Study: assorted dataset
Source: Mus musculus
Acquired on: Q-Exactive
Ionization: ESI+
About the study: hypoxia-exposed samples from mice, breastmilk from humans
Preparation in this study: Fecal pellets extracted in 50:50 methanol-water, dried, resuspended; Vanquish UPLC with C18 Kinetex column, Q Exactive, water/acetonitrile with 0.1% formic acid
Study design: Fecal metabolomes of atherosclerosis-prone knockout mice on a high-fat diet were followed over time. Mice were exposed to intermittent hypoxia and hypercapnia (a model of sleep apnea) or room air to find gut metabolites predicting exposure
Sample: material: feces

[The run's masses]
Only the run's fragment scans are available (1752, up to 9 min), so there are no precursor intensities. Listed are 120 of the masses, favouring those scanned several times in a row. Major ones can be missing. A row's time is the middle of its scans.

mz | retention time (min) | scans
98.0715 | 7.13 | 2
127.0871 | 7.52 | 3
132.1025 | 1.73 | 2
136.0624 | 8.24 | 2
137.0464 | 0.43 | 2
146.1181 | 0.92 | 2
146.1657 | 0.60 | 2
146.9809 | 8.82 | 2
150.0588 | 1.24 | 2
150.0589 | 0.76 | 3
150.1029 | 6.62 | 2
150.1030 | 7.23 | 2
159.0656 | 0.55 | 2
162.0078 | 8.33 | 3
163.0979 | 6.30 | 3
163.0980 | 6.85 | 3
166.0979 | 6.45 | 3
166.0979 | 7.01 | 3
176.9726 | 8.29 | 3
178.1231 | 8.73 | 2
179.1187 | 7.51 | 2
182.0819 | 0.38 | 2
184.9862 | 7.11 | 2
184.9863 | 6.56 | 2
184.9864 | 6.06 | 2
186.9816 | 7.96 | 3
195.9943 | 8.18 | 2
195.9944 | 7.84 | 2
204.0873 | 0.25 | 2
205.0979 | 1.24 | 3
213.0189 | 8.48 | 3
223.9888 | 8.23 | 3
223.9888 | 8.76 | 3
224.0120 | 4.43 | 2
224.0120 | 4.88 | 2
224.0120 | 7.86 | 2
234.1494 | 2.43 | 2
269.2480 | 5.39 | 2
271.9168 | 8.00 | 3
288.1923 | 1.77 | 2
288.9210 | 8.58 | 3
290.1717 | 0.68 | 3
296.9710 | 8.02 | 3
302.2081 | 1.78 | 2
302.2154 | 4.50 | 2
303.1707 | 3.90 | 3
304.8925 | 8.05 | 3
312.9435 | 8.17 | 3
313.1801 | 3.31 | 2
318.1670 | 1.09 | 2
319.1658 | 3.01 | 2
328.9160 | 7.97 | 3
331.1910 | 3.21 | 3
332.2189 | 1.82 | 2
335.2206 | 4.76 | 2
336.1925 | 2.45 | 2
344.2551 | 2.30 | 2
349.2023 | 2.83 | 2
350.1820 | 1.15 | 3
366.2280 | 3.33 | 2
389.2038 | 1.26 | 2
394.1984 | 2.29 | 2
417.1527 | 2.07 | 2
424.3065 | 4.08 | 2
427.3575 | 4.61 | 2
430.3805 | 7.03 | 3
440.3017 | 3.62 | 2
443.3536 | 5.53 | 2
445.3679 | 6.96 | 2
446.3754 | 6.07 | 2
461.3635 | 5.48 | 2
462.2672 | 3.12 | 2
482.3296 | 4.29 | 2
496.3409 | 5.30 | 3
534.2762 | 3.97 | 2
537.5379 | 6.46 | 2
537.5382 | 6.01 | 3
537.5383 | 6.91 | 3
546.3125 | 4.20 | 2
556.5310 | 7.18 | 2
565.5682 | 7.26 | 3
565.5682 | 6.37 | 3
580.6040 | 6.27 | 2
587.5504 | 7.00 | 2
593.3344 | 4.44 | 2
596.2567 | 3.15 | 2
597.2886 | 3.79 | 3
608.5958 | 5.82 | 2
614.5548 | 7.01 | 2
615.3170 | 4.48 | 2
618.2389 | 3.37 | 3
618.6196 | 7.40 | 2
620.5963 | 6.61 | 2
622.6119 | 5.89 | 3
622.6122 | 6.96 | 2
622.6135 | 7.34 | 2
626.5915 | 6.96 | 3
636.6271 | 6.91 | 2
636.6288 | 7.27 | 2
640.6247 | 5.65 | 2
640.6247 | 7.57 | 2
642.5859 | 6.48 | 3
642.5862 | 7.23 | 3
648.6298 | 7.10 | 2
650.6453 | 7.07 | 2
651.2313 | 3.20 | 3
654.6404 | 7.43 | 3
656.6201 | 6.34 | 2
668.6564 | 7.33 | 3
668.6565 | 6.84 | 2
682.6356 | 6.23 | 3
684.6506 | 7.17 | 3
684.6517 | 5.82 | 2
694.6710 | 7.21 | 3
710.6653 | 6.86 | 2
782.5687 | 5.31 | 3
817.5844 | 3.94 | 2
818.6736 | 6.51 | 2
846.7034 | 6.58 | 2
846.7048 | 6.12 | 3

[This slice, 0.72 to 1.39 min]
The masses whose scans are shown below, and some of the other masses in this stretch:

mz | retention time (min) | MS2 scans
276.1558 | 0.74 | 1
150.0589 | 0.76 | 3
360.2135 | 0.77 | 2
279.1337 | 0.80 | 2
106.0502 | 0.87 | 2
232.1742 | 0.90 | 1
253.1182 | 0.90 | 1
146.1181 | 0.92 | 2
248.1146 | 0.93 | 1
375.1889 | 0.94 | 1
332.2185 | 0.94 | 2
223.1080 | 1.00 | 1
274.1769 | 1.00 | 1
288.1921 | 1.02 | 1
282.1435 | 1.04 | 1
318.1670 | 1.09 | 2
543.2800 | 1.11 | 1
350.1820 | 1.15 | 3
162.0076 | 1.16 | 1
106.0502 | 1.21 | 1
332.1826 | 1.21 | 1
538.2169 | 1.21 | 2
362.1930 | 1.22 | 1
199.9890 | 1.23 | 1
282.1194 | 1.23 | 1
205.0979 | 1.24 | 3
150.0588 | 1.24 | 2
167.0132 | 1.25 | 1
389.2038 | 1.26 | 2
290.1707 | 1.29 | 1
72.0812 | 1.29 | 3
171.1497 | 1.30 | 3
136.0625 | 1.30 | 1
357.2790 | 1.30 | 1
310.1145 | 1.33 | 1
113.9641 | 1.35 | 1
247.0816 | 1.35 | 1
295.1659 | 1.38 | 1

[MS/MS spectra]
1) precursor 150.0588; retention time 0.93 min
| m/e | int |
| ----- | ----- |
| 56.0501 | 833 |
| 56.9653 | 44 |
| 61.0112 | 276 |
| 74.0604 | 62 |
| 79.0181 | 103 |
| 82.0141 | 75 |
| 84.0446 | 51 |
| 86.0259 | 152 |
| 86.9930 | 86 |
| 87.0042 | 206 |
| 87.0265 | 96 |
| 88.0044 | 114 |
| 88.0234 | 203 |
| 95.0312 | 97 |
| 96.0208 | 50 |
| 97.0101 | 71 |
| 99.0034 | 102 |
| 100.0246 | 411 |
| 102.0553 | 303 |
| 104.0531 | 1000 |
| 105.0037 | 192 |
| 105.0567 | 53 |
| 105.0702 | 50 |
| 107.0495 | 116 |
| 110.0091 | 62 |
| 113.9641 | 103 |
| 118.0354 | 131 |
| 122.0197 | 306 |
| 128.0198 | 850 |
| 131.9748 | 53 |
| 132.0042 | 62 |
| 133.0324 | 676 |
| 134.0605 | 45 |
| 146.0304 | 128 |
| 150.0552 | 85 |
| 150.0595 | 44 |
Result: C5H11NO2S, seen as [M+H]+; assigned to Methionine, CSCCC(N)C(=O)O. Estimated probability 0.91.
Peak formulas, by exact mass: 56.0501 C3H6N+ loss of C2H6O2S; 61.0112 C2H5S+ loss of C3H7NO2; 74.0604 C3H8NO+ loss of C2H4OS; 79.0181 C5H3O+; 84.0446 C4H6NO+; 87.0265 C4H7S+ loss of CH5NO2; 97.0101 C5H5S+ loss of 2 H2O + NH3; 102.0553 C4H8NO2+ loss of CH4S; 104.0531 C4H10NS+ loss of CH2O2; 133.0324 C5H9O2S+ loss of NH3; 150.0595 C5H12NO2S+ (precursor)
Ranked candidates for C5H11NO2S [M+H]+: Methionine, CSCCC(N)C(=O)O: 91%; something else: 9%

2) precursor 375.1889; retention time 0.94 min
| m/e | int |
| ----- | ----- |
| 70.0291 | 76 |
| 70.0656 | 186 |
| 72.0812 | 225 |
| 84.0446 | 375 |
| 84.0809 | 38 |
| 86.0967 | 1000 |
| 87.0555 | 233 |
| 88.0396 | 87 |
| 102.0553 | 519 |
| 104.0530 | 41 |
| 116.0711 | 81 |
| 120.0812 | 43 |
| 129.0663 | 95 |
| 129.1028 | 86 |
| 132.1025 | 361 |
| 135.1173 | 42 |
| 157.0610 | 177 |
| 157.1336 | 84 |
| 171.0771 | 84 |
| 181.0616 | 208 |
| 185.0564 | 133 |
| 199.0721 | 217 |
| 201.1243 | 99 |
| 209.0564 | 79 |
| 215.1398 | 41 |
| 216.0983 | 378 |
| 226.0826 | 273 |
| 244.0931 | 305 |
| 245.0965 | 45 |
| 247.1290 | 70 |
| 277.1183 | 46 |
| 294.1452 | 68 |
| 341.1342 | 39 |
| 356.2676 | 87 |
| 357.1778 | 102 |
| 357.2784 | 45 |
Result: C15H27N4O7+; most likely C15H26N4O7 as [M+H]+. No structure assigned. Estimated probability 0.97.
Peak formulas, by exact mass: 70.0291 C3H4NO+; 70.0656 C4H8N+; 72.0812 C4H10N+; 84.0446 C4H6NO+; 86.0967 C5H12N+; 87.0555 C3H7N2O+; 88.0396 C3H6NO2+; 102.0553 C4H8NO2+; 116.0711 C5H10NO2+; 120.0812 C8H10N+; 129.0663 C5H9N2O2+; 129.1028 C6H13N2O+; 132.1025 C6H14NO2+; 135.1173 C10H15+; 157.0610 C6H9N2O3+; 157.1336 C8H17N2O+; 171.0771 C7H11N2O3+; 181.0616 C8H9N2O3+; 185.0564 C7H9N2O4+; 199.0721 C8H11N2O4+; 201.1243 C9H17N2O3+; 215.1398 C10H19N2O3+; 216.0983 C8H14N3O4+; 226.0826 C9H12N3O4+; 244.0931 C9H14N3O5+; 247.1290 C10H19N2O5+; 277.1183 C14H17N2O4+; 294.1452 C14H20N3O4+; 357.1778 C15H25N4O6+ loss of H2O
Ranked candidates for C15H26N4O7 [M+H]+: Asn-Glu-Ile, CCC(C)C(NC(=O)C(CCC(=O)O)NC(=O)C(N)CC(N)=O)C(=O)O: 9%; Asn-Glu-Leu, CC(C)CC(NC(=O)C(CCC(=O)O)NC(=O)C(N)CC(N)=O)C(=O)O: 6%; something else: 85%

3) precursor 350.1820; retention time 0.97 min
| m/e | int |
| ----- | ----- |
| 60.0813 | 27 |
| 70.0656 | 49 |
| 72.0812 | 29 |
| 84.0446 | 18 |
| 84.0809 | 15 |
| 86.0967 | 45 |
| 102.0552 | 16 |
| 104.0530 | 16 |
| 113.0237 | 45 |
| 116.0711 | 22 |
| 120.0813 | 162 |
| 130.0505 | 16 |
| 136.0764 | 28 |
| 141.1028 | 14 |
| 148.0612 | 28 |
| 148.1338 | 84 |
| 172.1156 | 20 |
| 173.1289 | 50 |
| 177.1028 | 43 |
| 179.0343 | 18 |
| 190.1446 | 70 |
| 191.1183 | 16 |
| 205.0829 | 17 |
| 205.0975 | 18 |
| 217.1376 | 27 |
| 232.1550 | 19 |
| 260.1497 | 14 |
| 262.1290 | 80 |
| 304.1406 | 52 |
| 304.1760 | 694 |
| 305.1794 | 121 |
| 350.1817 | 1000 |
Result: Tentative composition C15H28NO8+. Estimated probability 0.51.
Peak formulas, by exact mass: 70.0656 C4H8N+; 72.0812 C4H10N+; 86.0967 C5H12N+; 113.0237 C5H5O3+; 120.0813 C8H10N+; 136.0764 C8H10NO+; 148.0612 C5H10NO4+; 148.1338 C7H18NO2+; 190.1446 C9H20NO3+; 262.1290 C11H20NO6+ loss of C4H8O2; 304.1406 C13H22NO7+ loss of C2H6O; 304.1760 C14H26NO6+ loss of CH2O2; 350.1817 C15H28NO8+ (precursor)

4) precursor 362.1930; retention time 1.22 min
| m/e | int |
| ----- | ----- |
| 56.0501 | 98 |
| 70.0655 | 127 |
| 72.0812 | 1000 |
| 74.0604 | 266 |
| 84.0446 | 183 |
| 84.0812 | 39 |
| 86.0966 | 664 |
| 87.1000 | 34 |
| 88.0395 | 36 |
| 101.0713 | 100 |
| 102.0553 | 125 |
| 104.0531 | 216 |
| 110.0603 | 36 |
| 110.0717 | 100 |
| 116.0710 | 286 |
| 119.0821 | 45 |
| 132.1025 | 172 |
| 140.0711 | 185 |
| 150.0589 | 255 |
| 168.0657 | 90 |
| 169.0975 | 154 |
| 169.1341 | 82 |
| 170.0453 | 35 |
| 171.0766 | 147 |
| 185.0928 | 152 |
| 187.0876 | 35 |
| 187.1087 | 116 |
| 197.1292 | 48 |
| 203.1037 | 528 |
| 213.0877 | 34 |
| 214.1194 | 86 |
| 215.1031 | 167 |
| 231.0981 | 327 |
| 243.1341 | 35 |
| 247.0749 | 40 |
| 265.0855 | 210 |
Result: Tentatively Thr-Glu-Ile, CCC(C)C(NC(=O)C(CCC(=O)O)NC(=O)C(N)C(C)O)C(=O)O or a related isomer (C15H27N3O7, [M+H]+). Estimated probability 0.52.
Peak formulas, by exact mass: 56.0501 C3H6N+; 70.0655 C4H8N+; 72.0812 C4H10N+; 74.0604 C3H8NO+; 84.0446 C4H6NO+; 86.0966 C5H12N+; 101.0713 C4H9N2O+; 102.0553 C4H8NO2+; 110.0717 C5H8N3+; 116.0710 C5H10NO2+; 119.0821 C4H11N2O2+; 132.1025 C6H14NO2+; 140.0711 C7H10NO2+; 168.0657 C8H10NO3+; 169.0975 C8H13N2O2+; 169.1341 C9H17N2O+; 171.0766 C7H11N2O3+; 185.0928 C8H13N2O3+; 187.1087 C8H15N2O3+; 197.1292 C10H17N2O2+; 203.1037 C8H15N2O4+; 214.1194 C9H16N3O3+; 215.1031 C9H15N2O4+; 231.0981 C9H15N2O5+

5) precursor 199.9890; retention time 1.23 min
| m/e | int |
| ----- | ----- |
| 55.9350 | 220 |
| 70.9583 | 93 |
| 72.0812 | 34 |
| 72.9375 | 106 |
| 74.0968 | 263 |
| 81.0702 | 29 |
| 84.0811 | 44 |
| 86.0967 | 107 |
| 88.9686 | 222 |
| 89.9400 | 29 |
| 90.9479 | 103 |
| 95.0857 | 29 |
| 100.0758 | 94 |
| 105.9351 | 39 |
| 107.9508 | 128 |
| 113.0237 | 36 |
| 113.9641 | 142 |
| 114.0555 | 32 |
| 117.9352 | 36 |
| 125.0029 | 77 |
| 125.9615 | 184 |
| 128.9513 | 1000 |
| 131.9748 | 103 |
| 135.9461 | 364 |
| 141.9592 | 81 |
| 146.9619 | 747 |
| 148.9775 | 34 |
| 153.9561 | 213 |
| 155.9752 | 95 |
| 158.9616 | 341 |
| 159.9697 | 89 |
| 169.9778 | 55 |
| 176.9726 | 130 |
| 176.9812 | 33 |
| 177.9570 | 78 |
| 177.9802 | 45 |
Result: Likely inorganic or metal-containing ion. Estimated probability 0.80.

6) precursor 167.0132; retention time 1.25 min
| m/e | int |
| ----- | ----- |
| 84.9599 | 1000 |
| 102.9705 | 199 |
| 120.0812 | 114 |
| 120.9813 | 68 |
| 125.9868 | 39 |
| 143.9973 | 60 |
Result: Reads as calcium adduct ion (CaC5H7N2O2+). Estimated probability 0.86.

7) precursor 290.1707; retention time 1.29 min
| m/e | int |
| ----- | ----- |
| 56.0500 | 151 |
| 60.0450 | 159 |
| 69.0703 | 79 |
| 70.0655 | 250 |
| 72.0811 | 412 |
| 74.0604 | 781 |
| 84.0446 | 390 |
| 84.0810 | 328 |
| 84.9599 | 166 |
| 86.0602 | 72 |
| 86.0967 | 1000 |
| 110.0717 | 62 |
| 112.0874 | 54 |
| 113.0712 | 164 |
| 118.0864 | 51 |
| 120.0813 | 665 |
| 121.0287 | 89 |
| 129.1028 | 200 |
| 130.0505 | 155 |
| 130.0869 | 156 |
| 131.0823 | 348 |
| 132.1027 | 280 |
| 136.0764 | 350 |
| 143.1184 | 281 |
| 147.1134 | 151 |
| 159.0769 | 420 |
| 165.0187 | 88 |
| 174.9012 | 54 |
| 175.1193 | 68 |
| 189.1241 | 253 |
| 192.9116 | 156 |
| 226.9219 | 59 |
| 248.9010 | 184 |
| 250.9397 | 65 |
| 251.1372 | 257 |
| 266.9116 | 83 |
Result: C12H24N3O5+; most likely C12H23N3O5 as [M+H]+. No structure assigned. A better scan would help confirm this. Estimated probability 0.85.
Peak formulas, by exact mass: 56.0500 C3H6N+; 60.0450 C2H6NO+; 69.0703 C5H9+; 70.0655 C4H8N+; 72.0811 C4H10N+; 74.0604 C3H8NO+; 84.0446 C4H6NO+; 84.0810 C5H10N+; 86.0602 C4H8NO+; 86.0967 C5H12N+; 110.0717 C5H8N3+; 112.0874 C5H10N3+; 113.0712 C5H9N2O+; 118.0864 C5H12NO2+; 120.0813 C8H10N+; 121.0287 C7H5O2+; 129.1028 C6H13N2O+; 130.0505 C5H8NO3+; 130.0869 C6H12NO2+; 131.0823 C5H11N2O2+; 132.1027 C6H14NO2+; 136.0764 C8H10NO+; 143.1184 C7H15N2O+; 147.1134 C6H15N2O2+; 159.0769 C6H11N2O3+; 189.1241 C8H17N2O3+
Ranked candidates for C12H23N3O5 [M+H]+: Thr-Gly-Ile, CCC(C)C(NC(=O)CNC(=O)C(N)C(C)O)C(=O)O: 19%; something else: 81%

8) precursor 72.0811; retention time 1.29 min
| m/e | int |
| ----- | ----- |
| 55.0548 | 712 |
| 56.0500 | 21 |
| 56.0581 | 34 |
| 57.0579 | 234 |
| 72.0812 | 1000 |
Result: Tentative composition C4H10N+. Estimated probability 0.87.
Peak formulas, by exact mass: 55.0548 C4H7+ loss of NH3; 72.0812 C4H10N+ (precursor)

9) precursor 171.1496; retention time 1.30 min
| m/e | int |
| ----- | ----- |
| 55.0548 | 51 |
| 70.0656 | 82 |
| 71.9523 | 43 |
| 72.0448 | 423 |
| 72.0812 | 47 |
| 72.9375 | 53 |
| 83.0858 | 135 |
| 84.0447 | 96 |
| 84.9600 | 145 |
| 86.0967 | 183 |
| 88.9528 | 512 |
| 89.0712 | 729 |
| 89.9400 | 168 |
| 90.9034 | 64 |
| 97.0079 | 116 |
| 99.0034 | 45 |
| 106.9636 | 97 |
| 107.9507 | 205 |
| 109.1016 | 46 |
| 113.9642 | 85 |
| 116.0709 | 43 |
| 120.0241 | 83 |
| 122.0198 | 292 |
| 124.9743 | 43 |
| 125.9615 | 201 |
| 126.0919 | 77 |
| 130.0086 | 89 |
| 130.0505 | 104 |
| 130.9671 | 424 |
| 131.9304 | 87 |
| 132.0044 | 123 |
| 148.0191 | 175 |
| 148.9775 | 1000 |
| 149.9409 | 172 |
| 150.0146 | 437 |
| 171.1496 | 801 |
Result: Ion formula C9H19N2O+; adduct and structure open. Much of the strong signal is not assigned to this ion.

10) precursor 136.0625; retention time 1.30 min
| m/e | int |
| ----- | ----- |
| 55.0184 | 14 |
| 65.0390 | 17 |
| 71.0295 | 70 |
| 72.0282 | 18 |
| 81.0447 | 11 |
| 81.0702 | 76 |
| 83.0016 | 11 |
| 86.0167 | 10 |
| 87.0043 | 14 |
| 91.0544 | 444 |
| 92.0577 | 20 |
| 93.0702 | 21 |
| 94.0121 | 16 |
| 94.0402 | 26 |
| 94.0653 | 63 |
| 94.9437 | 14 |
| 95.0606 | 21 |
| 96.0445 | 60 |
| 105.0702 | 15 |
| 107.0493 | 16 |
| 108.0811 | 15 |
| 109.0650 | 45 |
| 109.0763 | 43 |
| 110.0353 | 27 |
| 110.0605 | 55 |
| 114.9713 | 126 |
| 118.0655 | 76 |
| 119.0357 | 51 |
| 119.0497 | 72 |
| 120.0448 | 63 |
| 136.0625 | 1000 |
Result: Tentative composition C5H6N5+.

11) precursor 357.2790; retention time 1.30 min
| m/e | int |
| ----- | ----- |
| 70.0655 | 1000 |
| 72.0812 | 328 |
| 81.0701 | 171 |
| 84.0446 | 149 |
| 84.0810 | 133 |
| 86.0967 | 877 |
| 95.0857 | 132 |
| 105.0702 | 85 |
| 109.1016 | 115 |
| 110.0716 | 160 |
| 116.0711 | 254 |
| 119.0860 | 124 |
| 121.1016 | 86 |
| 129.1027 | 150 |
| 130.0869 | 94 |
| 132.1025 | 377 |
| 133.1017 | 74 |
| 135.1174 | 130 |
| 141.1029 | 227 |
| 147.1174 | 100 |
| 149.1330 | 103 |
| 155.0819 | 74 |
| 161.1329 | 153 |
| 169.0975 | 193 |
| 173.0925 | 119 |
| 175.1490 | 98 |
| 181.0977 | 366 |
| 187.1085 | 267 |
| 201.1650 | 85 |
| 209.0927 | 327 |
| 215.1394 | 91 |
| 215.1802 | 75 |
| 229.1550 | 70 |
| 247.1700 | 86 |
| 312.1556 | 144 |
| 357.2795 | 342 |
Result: By mass alone: 161.1329 C12H17+, 155.0819 C7H11N2O2+, 149.1330 C11H17+, 147.1174 C11H15+, 141.1029 C7H13N2O+, 135.1174 C10H15+, 133.1017 C10H13+, 132.1025 C6H14NO2+, 130.0869 C6H12NO2+, 129.1027 C6H13N2O+, 121.1016 C9H13+, 119.0860 C9H11+, 116.0711 C5H10NO2+, 110.0716 C5H8N3+, 109.1016 C8H13+, 105.0702 C8H9+, 95.0857 C7H11+, 86.0967 C5H12N+, 84.0810 C5H10N+, 84.0446 C4H6NO+, 81.0701 C6H9+, 72.0812 C4H10N+, 70.0655 C4H8N+.

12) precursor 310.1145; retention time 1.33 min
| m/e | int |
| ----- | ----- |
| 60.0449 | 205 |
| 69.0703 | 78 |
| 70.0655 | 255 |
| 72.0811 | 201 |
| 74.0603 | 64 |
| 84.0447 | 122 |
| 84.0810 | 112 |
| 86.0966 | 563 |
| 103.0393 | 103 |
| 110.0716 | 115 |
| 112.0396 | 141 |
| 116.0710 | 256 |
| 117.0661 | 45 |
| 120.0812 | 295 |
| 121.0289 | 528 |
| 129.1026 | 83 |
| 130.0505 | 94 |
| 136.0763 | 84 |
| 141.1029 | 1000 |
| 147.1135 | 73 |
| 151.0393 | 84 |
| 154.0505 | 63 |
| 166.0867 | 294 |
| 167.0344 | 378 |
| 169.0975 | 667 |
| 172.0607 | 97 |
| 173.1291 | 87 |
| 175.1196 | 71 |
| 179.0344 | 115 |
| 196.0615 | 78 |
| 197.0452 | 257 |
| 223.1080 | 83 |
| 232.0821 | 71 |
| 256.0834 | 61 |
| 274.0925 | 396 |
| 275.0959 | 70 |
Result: Tentative composition C11H20NO9+. Estimated probability 0.82.
Peak formulas, by exact mass: 60.0449 C2H6NO+; 69.0703 C5H9+; 70.0655 C4H8N+; 72.0811 C4H10N+; 74.0603 C3H8NO+; 84.0447 C4H6NO+; 84.0810 C5H10N+; 86.0966 C5H12N+; 103.0393 C4H7O3+; 112.0396 C5H6NO2+; 116.0710 C5H10NO2+; 120.0812 C8H10N+; 121.0289 C7H5O2+; 130.0505 C5H8NO3+; 136.0763 C8H10NO+; 151.0393 C8H7O3+; 154.0505 C7H8NO3+; 166.0867 C9H12NO2+; 167.0344 C8H7O4+; 172.0607 C7H10NO4+; 179.0344 C9H7O4+; 196.0615 C9H10NO4+; 197.0452 C9H9O5+; 232.0821 C9H14NO6+ loss of C2H6O3; 256.0834 C11H14NO6+ loss of 3 H2O; 274.0925 C11H16NO7+ loss of 2 H2O

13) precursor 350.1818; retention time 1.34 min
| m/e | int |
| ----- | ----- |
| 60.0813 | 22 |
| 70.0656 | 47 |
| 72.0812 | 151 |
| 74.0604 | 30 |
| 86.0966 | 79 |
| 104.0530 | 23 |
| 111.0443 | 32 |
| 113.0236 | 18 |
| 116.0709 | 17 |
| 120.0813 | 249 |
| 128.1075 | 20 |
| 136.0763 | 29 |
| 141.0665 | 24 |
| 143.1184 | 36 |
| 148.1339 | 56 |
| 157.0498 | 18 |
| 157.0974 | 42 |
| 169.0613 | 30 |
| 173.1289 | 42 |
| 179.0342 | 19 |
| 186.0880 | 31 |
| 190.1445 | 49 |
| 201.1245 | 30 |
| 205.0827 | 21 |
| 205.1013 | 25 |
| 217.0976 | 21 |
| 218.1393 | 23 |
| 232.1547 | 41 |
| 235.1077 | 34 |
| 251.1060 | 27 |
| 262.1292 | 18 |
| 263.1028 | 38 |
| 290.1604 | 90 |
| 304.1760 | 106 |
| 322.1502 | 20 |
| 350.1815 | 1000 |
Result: Tentative composition C15H28NO8+. A better scan would help confirm this. Estimated probability 0.79.
Peak formulas, by exact mass: 60.0813 C3H10N+; 70.0656 C4H8N+; 72.0812 C4H10N+; 74.0604 C3H8NO+; 86.0966 C5H12N+; 111.0443 C6H7O2+; 113.0236 C5H5O3+; 116.0709 C5H10NO2+; 120.0813 C8H10N+; 128.1075 C7H14NO+; 136.0763 C8H10NO+; 148.1339 C7H18NO2+; 157.0498 C7H9O4+; 179.0342 C9H7O4+; 190.1445 C9H20NO3+; 218.1393 C10H20NO4+; 232.1547 C11H22NO4+; 262.1292 C11H20NO6+ loss of C4H8O2; 290.1604 C13H24NO6+ loss of C2H4O2; 304.1760 C14H26NO6+ loss of CH2O2; 322.1502 C13H24NO8+ loss of C2H4; 350.1815 C15H28NO8+ (precursor)

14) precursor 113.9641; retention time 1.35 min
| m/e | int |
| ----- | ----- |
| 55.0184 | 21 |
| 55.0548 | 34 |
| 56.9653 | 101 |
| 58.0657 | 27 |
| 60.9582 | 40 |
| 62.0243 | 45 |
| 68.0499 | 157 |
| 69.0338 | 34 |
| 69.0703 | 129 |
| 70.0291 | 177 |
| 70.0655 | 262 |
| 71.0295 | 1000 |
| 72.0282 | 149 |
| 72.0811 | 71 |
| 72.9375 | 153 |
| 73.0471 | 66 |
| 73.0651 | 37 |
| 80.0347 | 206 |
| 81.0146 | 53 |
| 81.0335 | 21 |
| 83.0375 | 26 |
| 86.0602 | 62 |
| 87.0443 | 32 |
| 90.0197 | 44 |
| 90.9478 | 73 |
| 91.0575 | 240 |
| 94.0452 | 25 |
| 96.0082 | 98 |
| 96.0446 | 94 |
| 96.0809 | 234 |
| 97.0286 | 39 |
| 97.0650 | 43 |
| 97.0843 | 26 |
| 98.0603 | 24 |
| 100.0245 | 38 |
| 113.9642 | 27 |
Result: Not annotated.

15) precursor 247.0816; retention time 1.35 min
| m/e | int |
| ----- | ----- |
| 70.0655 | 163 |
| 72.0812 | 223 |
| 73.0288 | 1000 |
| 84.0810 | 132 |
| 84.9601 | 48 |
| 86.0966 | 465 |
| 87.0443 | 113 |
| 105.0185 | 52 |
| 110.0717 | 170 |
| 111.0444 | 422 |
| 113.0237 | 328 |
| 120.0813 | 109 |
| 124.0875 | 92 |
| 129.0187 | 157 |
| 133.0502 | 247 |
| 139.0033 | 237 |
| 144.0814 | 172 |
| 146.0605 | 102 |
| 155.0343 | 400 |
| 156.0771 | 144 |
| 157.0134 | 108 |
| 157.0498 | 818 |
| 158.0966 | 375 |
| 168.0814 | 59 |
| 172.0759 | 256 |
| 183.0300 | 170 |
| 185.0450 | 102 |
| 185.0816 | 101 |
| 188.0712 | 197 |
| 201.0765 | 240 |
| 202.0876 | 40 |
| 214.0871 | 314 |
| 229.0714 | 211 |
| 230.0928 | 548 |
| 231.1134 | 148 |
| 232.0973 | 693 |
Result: Losses from the precursor: H2O to 229.0714, CH2O2 to 201.0765. By mass alone: 156.0771 C6H10N3O2+, 155.0343 C7H7O4+, 133.0502 C5H9O4+, 129.0187 C5H5O4+, 124.0875 C6H10N3+, 120.0813 C8H10N+, 113.0237 C5H5O3+, 111.0444 C6H7O2+, 110.0717 C5H8N3+, 105.0185 C3H5O4+, 87.0443 C4H7O2+, 84.0810 C5H10N+, 73.0288 C3H5O2+, 72.0812 C4H10N+, 70.0655 C4H8N+.

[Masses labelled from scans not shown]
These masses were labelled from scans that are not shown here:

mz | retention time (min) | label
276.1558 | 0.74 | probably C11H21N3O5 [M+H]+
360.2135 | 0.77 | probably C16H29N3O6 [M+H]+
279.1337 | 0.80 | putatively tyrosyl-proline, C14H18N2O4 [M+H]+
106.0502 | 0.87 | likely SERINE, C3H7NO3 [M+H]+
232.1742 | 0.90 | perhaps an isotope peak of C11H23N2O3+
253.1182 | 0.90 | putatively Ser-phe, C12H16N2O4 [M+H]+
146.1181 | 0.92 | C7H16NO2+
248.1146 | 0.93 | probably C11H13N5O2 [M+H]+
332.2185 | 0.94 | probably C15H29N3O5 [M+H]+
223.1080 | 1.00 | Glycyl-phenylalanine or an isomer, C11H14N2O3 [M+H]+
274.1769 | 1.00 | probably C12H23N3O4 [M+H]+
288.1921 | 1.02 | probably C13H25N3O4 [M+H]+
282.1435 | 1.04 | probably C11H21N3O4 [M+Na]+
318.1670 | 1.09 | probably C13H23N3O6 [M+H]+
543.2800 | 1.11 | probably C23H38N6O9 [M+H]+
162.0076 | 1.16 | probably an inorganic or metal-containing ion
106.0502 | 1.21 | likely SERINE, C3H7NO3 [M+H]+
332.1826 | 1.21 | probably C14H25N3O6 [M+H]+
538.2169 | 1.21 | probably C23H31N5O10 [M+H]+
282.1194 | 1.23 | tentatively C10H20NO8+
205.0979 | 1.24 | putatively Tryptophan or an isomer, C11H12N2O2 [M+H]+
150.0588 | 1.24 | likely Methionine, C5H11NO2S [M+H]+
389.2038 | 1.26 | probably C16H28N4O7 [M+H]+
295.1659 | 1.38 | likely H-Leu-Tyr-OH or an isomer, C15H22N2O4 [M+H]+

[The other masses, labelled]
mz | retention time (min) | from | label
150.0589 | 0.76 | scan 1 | Methionine, C5H11NO2S [M+H]+
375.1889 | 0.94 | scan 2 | probably C15H26N4O7 [M+H]+
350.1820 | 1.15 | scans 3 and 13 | tentatively C15H28NO8+
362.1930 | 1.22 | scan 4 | tentatively Thr-Glu-Ile or an isomer, C15H27N3O7 [M+H]+
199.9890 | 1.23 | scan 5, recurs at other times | probably an inorganic or metal-containing ion (perhaps background, or a peak's tail)
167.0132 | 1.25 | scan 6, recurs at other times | probably a calcium adduct ion (perhaps background, or a peak's tail)
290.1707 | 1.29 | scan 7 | probably C12H23N3O5 [M+H]+
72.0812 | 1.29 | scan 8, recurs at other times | tentatively C4H10N+ (perhaps background, or a peak's tail)
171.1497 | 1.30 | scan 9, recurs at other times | probably C9H19N2O+ (the spectrum may be mixed) (perhaps background, or a peak's tail)
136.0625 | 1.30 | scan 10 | tentatively C5H6N5+
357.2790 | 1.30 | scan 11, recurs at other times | unknown (perhaps background, or a peak's tail)
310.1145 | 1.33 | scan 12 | tentatively C11H20NO9+
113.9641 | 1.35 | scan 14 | unknown
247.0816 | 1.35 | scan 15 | unknown